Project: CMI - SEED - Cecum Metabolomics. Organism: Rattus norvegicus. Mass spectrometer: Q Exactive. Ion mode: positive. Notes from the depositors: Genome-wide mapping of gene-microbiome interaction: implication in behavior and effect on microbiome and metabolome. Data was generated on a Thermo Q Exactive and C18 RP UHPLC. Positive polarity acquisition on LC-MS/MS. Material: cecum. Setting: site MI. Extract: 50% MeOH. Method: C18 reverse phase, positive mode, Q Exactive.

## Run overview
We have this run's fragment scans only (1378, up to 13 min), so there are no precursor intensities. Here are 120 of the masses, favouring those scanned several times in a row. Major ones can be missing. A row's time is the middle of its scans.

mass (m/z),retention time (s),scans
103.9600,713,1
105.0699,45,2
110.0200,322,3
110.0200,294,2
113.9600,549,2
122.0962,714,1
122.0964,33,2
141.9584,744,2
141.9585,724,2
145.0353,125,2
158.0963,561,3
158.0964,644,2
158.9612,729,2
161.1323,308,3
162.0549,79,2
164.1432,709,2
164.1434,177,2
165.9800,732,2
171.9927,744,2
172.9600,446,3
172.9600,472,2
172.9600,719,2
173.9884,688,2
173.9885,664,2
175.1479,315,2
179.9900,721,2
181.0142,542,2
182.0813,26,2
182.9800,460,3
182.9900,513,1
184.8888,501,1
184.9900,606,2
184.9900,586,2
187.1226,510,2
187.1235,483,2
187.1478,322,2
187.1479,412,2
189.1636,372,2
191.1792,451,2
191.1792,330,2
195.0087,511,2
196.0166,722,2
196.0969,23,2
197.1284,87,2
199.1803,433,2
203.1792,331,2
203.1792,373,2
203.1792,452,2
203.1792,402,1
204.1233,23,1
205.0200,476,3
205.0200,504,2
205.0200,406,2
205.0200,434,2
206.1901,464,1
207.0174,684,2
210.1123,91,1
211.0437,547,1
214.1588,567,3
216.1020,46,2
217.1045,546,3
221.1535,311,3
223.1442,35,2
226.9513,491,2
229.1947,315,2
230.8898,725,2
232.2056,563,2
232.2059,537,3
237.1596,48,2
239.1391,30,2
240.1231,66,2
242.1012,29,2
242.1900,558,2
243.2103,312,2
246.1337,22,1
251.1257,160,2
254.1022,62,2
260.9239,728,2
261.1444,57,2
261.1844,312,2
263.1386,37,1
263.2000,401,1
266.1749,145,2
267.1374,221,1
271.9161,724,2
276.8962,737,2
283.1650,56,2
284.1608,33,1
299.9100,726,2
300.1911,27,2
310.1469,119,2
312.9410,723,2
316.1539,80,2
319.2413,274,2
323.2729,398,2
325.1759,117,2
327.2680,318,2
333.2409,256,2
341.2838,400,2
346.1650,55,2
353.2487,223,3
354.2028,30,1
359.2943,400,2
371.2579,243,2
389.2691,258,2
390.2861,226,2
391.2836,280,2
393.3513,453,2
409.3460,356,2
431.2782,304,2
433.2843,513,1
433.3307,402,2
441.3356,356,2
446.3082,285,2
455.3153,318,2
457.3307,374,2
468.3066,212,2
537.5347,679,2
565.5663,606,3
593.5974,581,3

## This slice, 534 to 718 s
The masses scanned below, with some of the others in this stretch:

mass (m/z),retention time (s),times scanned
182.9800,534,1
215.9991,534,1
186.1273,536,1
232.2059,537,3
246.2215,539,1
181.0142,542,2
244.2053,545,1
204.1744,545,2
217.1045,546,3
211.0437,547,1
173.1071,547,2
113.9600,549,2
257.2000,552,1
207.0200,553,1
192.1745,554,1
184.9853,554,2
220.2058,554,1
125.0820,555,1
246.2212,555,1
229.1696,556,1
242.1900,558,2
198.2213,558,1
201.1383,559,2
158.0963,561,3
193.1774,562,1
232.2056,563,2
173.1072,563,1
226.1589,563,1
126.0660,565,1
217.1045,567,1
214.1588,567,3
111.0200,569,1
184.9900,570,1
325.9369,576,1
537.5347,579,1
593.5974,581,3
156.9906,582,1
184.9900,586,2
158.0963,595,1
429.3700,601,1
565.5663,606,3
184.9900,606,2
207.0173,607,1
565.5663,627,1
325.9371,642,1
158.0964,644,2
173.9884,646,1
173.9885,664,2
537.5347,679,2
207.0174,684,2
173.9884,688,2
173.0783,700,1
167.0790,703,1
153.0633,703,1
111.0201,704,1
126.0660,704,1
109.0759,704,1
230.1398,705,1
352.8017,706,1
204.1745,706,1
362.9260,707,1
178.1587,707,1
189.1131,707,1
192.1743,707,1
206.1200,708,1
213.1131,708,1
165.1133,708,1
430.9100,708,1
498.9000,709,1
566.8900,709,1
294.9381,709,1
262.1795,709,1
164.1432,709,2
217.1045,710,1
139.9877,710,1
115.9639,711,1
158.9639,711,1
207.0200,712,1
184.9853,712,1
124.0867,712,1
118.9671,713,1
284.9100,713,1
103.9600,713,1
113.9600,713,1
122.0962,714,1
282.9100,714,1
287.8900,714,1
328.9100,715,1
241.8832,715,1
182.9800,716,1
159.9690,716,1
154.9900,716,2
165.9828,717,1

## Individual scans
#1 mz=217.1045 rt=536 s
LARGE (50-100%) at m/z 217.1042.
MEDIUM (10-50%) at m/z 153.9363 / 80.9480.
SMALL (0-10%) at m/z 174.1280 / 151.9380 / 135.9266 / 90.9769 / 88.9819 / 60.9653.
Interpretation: Reads as inorganic or metal-containing ion. (p = 0.80)

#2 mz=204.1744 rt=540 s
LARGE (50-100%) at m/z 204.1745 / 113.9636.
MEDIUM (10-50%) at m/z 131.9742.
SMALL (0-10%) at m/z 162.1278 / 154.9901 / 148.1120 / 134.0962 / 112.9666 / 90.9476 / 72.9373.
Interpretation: Tentative composition C14H22N+. The call may need more than this one scan. Some main peaks are unassigned, so the spectrum may be mixed.

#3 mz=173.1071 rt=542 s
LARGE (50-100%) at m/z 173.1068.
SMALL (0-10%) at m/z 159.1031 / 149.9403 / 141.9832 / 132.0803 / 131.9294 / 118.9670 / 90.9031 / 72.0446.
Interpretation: Reads as inorganic or metal-containing ion. (p = 0.80)

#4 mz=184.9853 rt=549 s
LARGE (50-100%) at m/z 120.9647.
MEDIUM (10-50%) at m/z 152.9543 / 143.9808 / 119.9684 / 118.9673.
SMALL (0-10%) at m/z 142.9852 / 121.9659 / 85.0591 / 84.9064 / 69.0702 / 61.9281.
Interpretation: Reads as inorganic or metal-containing ion. (p = 0.80)

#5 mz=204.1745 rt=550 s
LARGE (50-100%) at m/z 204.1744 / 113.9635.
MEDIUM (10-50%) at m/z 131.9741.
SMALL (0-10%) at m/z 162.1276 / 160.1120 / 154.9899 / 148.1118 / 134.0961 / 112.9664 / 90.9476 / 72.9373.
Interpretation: Tentative composition C14H22N+. The call may need more than this one scan. Some main peaks are unassigned, so the spectrum may be mixed.

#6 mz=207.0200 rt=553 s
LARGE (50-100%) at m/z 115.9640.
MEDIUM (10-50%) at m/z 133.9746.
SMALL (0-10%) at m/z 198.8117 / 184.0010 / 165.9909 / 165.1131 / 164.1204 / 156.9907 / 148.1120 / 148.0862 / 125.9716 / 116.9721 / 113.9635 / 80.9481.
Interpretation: Reads as inorganic or metal-containing ion. This scan alone may not settle the call. (p = 0.78)

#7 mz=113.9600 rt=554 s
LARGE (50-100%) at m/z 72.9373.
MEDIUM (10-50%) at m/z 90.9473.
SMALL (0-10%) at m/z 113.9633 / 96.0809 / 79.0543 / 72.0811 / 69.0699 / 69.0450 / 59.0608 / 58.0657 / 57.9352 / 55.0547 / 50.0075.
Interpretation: Reads as inorganic or metal-containing ion. (p = 0.80)

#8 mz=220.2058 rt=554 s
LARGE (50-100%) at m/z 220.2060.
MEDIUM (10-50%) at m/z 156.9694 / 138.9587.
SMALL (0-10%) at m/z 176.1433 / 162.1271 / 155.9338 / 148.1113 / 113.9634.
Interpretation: Reads as inorganic or metal-containing ion. (p = 0.80)

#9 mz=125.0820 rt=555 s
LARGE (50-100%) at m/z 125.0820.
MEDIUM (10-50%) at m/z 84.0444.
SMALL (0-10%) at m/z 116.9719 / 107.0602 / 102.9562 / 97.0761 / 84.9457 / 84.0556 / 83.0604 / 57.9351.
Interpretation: Tentative composition C5H9N4+.

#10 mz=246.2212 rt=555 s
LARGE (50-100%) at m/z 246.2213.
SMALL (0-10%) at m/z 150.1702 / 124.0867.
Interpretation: Ion formula C17H28N+; adduct and structure open. This scan alone may not settle the call.

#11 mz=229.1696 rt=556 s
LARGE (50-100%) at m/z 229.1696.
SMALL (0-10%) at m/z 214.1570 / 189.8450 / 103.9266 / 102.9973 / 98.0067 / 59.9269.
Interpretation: Tentative composition C15H21N2+. This ion alone may not settle the call.

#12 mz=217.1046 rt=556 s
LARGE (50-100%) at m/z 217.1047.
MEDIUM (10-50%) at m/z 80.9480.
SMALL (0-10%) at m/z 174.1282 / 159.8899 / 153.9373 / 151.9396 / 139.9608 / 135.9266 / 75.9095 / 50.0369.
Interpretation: Reads as inorganic or metal-containing ion. This scan alone may not settle the call. (p = 0.78)

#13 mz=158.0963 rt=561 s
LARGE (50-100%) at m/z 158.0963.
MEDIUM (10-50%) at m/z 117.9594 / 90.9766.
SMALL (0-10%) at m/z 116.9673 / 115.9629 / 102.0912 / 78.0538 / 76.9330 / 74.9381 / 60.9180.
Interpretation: Reads as inorganic or metal-containing ion. This scan alone may not settle the call. (p = 0.78)

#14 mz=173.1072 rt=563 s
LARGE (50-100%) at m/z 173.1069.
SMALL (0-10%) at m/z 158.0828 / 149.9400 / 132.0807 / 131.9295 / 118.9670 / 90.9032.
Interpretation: Reads as inorganic or metal-containing ion. (p = 0.80)

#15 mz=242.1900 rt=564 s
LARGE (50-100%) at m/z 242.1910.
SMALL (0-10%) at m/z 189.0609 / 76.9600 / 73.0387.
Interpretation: Tentative composition C17H24N+.

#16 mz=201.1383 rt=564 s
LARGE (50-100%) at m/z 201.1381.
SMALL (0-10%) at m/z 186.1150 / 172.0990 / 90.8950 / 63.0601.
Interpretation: Ion C13H17N2+, likely [M+H]+ of C13H16N2; structure open. (p = 0.90).
Peak formulas, by exact mass: 172.0990 = C11H12N2+• | 186.1150 = C12H14N2+• | 201.1381 = C13H17N2+ precursor

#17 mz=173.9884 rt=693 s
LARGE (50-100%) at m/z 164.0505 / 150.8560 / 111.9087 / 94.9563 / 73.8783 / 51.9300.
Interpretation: Reads as inorganic or metal-containing ion. (p = 0.65)

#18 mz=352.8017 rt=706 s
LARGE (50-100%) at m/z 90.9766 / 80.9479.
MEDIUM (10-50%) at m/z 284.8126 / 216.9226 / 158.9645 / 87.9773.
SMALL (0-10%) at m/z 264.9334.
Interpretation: Reads as inorganic or metal-containing ion. (p = 0.80)

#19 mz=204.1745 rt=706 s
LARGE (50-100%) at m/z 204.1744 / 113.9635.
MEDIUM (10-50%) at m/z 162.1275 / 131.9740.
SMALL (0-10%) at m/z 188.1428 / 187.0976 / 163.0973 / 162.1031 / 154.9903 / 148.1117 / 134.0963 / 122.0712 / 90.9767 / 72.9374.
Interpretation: Ion formula C14H22N+; adduct and structure open. This scan alone may not settle the call.

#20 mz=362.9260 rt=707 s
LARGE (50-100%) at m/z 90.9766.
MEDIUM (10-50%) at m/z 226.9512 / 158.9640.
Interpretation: Reads as salt cluster ion. (p = 0.94)

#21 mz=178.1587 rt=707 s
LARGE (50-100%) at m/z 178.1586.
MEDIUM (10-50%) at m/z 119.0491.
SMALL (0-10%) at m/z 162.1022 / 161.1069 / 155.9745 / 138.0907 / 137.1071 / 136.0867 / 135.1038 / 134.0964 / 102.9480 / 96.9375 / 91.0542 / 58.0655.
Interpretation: Tentative composition C12H20N+. This scan alone may not settle the call.

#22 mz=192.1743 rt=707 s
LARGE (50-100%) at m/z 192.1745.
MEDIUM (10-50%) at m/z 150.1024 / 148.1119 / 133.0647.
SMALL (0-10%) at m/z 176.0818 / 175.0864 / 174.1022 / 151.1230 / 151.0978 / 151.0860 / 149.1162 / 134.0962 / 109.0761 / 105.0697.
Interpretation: Tentative composition C13H22N+.

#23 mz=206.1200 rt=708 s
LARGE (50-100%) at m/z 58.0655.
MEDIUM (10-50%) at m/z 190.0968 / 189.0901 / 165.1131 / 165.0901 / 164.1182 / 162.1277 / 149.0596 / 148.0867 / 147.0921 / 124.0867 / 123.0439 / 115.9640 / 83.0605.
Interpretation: Fragments with one fitting formula: 58.0655 C3H8N+.

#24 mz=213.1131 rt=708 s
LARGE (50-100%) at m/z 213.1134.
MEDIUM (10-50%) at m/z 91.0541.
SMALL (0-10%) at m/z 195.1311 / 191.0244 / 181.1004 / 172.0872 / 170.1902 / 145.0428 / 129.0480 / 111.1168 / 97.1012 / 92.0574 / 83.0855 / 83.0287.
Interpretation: Ion C12H13N4+, likely [M+H]+ of C12H12N4; structure open. This scan alone may not settle the call. (p = 0.82).
Candidates for C12H12N4 [M+H]+, with the chance of each: 5-Amino-1-benzyl-3-methyl-1H-pyrazole-4-carbonitrile, Cc1nn(Cc2ccccc2)c(N)c1C#N, p=10% | something else, p=90%
Peak formulas, by exact mass: 91.0541 = C7H7+ | 172.0872 = C10H10N3+ (C2H3N lost) | 213.1134 = C12H13N4+ precursor

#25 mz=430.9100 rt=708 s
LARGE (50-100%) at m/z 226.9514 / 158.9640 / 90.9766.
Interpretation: Reads as salt cluster ion. (p = 0.80)

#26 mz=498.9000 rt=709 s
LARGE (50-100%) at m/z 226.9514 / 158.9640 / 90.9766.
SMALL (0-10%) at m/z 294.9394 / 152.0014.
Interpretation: Reads as salt cluster ion. (p = 0.96)

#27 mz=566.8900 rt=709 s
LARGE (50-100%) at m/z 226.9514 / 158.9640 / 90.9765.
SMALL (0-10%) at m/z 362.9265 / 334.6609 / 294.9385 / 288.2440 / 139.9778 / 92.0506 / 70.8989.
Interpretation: Reads as salt cluster ion. (p = 0.80)

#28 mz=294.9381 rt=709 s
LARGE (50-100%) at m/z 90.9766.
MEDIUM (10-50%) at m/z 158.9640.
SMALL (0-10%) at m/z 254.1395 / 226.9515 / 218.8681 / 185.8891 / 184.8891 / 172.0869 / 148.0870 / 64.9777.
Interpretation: Reads as salt cluster ion. (p = 0.80)

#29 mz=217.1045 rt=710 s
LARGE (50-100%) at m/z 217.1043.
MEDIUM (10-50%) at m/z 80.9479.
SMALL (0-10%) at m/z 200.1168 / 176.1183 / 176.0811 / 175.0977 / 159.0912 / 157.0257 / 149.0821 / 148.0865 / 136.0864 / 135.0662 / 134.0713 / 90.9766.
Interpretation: Reads as inorganic or metal-containing ion. This scan alone may not settle the call. (p = 0.78)

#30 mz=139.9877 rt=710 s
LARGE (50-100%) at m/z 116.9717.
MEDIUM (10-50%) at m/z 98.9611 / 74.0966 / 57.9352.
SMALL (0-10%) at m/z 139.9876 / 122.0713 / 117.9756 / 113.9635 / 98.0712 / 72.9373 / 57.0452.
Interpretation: Probably not a sample metabolite as such: nickel adduct ion, NiC4H6N2+. (p = 0.60)

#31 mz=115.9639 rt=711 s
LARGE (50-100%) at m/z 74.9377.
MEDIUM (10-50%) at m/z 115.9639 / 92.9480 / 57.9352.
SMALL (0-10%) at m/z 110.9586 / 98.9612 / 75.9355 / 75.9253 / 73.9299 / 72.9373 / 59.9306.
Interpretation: Reads as inorganic or metal-containing ion. (p = 0.80)

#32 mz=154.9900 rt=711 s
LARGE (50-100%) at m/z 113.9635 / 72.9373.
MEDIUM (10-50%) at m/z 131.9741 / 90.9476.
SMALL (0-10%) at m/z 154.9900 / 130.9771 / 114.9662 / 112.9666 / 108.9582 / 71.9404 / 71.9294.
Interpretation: Reads as inorganic or metal-containing ion. (p = 0.80)

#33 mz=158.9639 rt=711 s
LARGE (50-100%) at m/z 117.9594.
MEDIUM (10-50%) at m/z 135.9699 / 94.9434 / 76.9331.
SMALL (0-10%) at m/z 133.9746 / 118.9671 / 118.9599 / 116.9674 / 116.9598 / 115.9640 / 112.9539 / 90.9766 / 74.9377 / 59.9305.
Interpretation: Reads as salt cluster ion. (p = 0.80)

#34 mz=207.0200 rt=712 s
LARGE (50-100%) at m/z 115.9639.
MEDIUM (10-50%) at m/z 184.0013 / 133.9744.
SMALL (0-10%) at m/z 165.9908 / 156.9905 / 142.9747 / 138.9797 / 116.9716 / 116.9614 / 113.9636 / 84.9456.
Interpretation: Reads as inorganic or metal-containing ion. This scan alone may not settle the call. (p = 0.78)

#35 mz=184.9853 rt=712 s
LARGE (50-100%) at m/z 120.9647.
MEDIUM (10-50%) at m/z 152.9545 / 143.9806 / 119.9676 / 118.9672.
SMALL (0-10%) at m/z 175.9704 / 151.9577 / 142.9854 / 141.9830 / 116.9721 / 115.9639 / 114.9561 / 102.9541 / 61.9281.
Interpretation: Reads as inorganic or metal-containing ion. (p = 0.80)

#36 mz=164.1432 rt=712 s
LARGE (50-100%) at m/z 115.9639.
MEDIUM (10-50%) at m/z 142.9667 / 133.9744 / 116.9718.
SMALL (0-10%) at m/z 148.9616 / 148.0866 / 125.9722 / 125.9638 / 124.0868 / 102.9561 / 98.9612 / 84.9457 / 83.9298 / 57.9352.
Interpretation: Ion formula C11H18N+; adduct and structure open. This scan alone may not settle the call. Some main peaks are unassigned, so the spectrum may be mixed.

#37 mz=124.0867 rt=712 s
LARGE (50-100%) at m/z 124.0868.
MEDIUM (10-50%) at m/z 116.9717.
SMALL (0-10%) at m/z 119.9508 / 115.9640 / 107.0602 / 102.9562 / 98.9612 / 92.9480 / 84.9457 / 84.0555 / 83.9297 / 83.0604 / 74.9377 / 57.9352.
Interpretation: Reads as inorganic or metal-containing ion. (p = 0.80)

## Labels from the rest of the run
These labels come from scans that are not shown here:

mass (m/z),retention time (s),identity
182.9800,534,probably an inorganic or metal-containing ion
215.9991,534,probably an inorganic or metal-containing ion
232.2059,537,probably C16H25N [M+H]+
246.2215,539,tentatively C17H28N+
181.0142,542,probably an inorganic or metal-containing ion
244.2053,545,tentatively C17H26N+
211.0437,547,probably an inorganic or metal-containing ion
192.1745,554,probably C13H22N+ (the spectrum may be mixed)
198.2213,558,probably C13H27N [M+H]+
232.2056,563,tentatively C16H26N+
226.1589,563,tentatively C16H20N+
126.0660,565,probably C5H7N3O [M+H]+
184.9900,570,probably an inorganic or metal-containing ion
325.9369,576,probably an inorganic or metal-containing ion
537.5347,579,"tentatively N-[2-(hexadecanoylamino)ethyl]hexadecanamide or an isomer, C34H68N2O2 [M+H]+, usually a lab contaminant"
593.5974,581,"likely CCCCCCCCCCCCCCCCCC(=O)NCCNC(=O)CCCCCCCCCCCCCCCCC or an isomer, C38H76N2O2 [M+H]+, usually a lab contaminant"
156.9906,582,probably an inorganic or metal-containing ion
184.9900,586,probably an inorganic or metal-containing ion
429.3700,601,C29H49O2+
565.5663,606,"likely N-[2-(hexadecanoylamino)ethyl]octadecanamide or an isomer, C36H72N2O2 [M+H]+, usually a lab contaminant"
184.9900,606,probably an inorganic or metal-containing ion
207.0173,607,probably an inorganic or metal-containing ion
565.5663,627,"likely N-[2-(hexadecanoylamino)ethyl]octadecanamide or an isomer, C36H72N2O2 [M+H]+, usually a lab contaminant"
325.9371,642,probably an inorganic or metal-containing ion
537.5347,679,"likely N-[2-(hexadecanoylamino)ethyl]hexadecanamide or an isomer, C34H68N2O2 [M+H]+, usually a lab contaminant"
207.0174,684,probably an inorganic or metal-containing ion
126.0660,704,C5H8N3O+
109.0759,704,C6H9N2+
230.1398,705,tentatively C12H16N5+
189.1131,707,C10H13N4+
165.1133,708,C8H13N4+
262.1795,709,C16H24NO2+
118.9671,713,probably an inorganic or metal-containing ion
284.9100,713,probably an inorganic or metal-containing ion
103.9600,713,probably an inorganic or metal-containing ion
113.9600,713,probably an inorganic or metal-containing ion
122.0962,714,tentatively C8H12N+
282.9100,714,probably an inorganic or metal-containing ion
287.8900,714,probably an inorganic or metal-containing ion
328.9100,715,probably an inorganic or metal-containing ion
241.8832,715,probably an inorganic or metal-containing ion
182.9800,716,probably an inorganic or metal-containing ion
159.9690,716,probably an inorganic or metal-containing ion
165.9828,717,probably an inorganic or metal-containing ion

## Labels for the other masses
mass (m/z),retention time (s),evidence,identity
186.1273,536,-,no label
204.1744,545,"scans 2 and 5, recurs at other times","tentatively C14H22N+ (the spectrum may be mixed) (perhaps background, or a peak's tail)"
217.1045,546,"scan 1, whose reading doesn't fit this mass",no label
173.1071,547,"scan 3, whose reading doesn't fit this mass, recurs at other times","no label (perhaps background, or a peak's tail)"
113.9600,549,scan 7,probably an inorganic or metal-containing ion
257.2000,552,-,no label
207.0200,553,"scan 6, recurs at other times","probably an inorganic or metal-containing ion (perhaps background, or a peak's tail)"
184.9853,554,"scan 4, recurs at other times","probably an inorganic or metal-containing ion (perhaps background, or a peak's tail)"
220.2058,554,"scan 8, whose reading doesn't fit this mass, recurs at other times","no label (perhaps background, or a peak's tail)"
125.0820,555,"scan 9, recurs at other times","tentatively C5H9N4+ (perhaps background, or a peak's tail)"
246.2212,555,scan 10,probably C17H28N+
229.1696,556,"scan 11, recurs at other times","tentatively C15H21N2+ (perhaps background, or a peak's tail)"
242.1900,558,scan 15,tentatively C17H24N+
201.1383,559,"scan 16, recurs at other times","probably C13H16N2 [M+H]+ (perhaps background, or a peak's tail)"
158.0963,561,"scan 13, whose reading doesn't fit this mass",no label
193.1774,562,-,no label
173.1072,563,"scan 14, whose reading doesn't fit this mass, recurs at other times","no label (perhaps background, or a peak's tail)"
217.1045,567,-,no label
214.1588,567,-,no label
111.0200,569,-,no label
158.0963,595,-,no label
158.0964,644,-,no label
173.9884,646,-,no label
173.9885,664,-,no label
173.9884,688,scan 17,probably an inorganic or metal-containing ion
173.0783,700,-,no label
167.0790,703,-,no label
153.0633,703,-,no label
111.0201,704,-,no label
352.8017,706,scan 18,probably an inorganic or metal-containing ion
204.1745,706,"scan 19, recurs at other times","probably C14H22N+ (perhaps background, or a peak's tail)"
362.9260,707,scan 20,probably a salt cluster ion
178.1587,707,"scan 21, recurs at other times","tentatively C12H20N+ (perhaps background, or a peak's tail)"
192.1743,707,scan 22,tentatively C13H22N+
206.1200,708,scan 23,no label
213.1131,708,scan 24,probably C12H12N4 [M+H]+
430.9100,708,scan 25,probably a salt cluster ion
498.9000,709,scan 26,probably a salt cluster ion
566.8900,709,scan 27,probably a salt cluster ion
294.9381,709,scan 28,probably a salt cluster ion
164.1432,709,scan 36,probably C11H18N+ (the spectrum may be mixed)
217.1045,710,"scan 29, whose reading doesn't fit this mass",no label
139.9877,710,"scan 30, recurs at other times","probably a nickel adduct ion (perhaps background, or a peak's tail)"
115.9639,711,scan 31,probably an inorganic or metal-containing ion
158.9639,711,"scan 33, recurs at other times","probably a salt cluster ion (perhaps background, or a peak's tail)"
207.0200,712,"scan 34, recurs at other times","probably an inorganic or metal-containing ion (perhaps background, or a peak's tail)"
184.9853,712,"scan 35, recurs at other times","probably an inorganic or metal-containing ion (perhaps background, or a peak's tail)"
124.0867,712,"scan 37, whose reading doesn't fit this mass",no label
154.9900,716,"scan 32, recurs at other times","probably an inorganic or metal-containing ion (perhaps background, or a peak's tail)"